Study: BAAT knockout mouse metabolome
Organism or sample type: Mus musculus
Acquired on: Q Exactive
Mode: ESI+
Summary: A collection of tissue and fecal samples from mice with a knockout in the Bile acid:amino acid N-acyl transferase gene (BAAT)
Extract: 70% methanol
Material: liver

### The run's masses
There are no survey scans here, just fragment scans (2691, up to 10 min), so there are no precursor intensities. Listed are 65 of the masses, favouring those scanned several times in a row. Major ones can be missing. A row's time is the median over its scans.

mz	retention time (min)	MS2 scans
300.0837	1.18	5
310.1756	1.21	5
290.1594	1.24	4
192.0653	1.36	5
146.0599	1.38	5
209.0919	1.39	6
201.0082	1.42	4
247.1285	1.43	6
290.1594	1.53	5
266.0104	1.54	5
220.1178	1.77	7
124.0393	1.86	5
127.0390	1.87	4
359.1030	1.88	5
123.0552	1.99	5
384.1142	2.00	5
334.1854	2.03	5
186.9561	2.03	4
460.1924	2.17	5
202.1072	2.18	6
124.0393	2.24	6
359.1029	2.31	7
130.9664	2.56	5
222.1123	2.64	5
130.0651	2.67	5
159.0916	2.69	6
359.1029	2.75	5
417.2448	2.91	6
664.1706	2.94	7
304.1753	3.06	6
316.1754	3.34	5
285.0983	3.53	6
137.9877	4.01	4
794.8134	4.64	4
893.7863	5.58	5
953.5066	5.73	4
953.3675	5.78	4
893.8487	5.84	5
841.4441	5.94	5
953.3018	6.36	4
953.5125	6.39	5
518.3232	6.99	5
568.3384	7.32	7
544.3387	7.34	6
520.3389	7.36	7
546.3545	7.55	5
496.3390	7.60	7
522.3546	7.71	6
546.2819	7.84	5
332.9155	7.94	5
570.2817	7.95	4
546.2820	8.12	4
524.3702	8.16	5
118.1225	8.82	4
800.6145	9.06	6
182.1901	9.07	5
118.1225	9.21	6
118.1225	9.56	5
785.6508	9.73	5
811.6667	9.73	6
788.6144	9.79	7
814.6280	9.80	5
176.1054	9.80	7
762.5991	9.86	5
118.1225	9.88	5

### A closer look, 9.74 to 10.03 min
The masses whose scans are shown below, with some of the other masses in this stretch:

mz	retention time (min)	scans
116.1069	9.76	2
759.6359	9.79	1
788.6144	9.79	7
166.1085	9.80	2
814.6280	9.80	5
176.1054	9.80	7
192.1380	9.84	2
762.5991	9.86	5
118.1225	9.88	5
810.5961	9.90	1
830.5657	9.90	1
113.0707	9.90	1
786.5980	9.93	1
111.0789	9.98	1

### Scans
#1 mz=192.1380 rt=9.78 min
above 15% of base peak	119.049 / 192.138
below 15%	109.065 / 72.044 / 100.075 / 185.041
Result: The ion is C12H18NO+. Estimated probability 1.00.
Fragment ions: m/z 192.138 C12H18NO+ (precursor); m/z 119.049 C8H7O+ (C4H11N lost); m/z 109.065 C7H9O+ (C5H9N lost); m/z 100.075 C5H10NO+ (C7H8 lost); m/z 72.044 C3H6NO+

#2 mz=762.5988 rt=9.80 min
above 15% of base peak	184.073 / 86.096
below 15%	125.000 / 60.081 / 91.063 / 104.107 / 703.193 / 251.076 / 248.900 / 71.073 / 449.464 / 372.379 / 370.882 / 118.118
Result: Level 3: PC 34:0 | C42H84NO8P | [M+H]+. Only the total of carbons and double bonds is known.
Fragment ions: m/z 184.073 C5H15NO4P+; m/z 125.000 C2H6O4P+; m/z 86.096 C5H12N+; m/z 60.081 C3H10N+

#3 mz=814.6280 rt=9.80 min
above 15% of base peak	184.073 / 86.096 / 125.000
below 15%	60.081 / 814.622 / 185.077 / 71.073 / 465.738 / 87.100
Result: Lipid: PC 38:2 (C46H88NO8P, [M+H]+). Sum composition; the individual chains are not resolved.
Fragment ions: m/z 814.622 C46H89NO8P+ (precursor); m/z 184.073 C5H15NO4P+; m/z 125.000 C2H6O4P+; m/z 86.096 C5H12N+; m/z 60.081 C3H10N+

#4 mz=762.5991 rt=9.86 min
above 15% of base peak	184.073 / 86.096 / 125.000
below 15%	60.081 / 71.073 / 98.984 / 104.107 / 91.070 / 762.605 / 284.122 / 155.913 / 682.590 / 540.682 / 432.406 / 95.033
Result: Level 3: PC 34:0 | C42H84NO8P | [M+H]+. Sum composition; the individual chains are not resolved.
Fragment ions: m/z 762.605 C42H85NO8P+ (precursor); m/z 184.073 C5H15NO4P+; m/z 125.000 C2H6O4P+; m/z 104.107 C5H14NO+; m/z 98.984 H4O4P+; m/z 86.096 C5H12N+; m/z 60.081 C3H10N+

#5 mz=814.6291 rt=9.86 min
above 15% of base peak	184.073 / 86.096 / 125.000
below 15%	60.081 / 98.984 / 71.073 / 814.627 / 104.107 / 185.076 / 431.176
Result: phosphatidylcholine; PC 38:2; C46H88NO8P; [M+H]+. Sum composition; the individual chains are not resolved.
Fragment ions: m/z 814.627 C46H89NO8P+ (precursor); m/z 184.073 C5H15NO4P+; m/z 125.000 C2H6O4P+; m/z 104.107 C5H14NO+; m/z 98.984 H4O4P+; m/z 86.096 C5H12N+; m/z 60.081 C3H10N+

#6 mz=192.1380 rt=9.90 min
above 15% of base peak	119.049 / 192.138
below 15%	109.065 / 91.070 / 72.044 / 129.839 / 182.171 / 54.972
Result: The ion is C12H18NO+. Estimated probability 1.00. Likely class: Benzene and substituted derivatives.
Fragment ions: m/z 192.138 C12H18NO+ (precursor); m/z 119.049 C8H7O+ (C4H11N lost); m/z 109.065 C7H9O+ (C5H9N lost); m/z 72.044 C3H6NO+

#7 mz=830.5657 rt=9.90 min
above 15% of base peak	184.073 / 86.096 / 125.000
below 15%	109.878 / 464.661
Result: Level 3: PC 40:8 | C48H80NO8P | [M+H]+.
Fragment ions: m/z 184.073 C5H15NO4P+; m/z 125.000 C2H6O4P+; m/z 86.096 C5H12N+

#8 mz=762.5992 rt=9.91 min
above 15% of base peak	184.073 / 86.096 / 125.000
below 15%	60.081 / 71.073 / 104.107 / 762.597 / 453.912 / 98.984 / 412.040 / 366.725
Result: phosphatidylcholine; PC 34:0; C42H84NO8P; [M+H]+. Only the total of carbons and double bonds is known.
Fragment ions: m/z 762.597 C42H85NO8P+ (precursor); m/z 184.073 C5H15NO4P+; m/z 125.000 C2H6O4P+; m/z 86.096 C5H12N+; m/z 60.081 C3H10N+

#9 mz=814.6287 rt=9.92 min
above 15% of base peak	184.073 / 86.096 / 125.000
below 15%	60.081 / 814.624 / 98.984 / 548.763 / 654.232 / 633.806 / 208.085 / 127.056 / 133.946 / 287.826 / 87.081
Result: Level 3: PC 38:2 | C46H88NO8P | [M+H]+.
Fragment ions: m/z 814.624 C46H89NO8P+ (precursor); m/z 184.073 C5H15NO4P+; m/z 125.000 C2H6O4P+; m/z 86.096 C5H12N+; m/z 60.081 C3H10N+

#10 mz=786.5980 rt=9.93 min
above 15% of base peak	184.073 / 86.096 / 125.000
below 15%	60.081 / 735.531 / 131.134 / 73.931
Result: phosphatidylcholine; PC 36:2; C44H84NO8P; [M+H]+. Only the total of carbons and double bonds is known.
Fragment ions: m/z 184.073 C5H15NO4P+; m/z 125.000 C2H6O4P+; m/z 86.096 C5H12N+; m/z 60.081 C3H10N+

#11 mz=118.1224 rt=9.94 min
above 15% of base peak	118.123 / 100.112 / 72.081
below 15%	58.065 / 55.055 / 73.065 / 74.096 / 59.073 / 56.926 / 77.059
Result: C6H16NO+; most likely C6H15NO as [M+H]+. No structure assigned. Estimated probability 0.97.
Structure candidates for C6H15NO [M+H]+, most likely first: N,N-Diethylethanolamine, CCN(CC)CCO (0.37); 3-(ethylamino)butan-2-ol, CCNC(C)C(C)O (0.07); none of these (0.56)
Fragment ions: m/z 118.123 C6H16NO+ (precursor); m/z 100.112 C6H14N+ (H2O lost); m/z 74.096 C4H12N+ (C2H4O lost); m/z 73.065 C4H9O+ (C2H7N lost); m/z 72.081 C4H10N+ (C2H6O lost); m/z 58.065 C3H8N+ (C3H8O lost); m/z 55.055 C4H7+

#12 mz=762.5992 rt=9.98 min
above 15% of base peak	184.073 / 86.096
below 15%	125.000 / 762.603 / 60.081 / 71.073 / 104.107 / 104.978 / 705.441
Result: phosphatidylcholine; PC 34:0; C42H84NO8P; [M+H]+. Sum composition; the individual chains are not resolved.
Fragment ions: m/z 762.603 C42H85NO8P+ (precursor); m/z 184.073 C5H15NO4P+; m/z 125.000 C2H6O4P+; m/z 86.096 C5H12N+; m/z 60.081 C3H10N+

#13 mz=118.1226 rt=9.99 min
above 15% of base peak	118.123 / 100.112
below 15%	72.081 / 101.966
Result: C6H16NO+; most likely C6H15NO as [M+H]+. No structure assigned. Estimated probability 0.99. Likely class: Organonitrogen compounds.
Structure candidates for C6H15NO [M+H]+, most likely first: N,N-Diethylethanolamine, CCN(CC)CCO (0.38); 1-(ethylamino)-2-methylpropan-1-ol, CCNC(O)C(C)C (0.11); 3-(ethylamino)butan-2-ol, CCNC(C)C(C)O (0.08); none of these (0.43)
Fragment ions: m/z 118.123 C6H16NO+ (precursor); m/z 100.112 C6H14N+ (H2O lost); m/z 72.081 C4H10N+ (C2H6O lost)

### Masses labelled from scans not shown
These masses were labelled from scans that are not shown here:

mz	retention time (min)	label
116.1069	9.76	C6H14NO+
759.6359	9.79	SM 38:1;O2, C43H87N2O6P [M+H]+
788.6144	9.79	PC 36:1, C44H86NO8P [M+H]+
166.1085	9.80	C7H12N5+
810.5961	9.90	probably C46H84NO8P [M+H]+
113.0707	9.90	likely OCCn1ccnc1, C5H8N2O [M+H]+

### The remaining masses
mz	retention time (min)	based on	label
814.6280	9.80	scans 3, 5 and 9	PC 38:2, C46H88NO8P [M+H]+
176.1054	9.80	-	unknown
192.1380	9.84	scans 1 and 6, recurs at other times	C12H18NO+ (perhaps background, or a peak's tail)
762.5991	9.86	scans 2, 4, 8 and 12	PC 34:0, C42H84NO8P [M+H]+
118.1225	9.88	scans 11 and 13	probably C6H15NO [M+H]+
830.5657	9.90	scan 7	PC 40:8, C48H80NO8P [M+H]+
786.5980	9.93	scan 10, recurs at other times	PC 36:2, C44H84NO8P [M+H]+ (perhaps background, or a peak's tail)
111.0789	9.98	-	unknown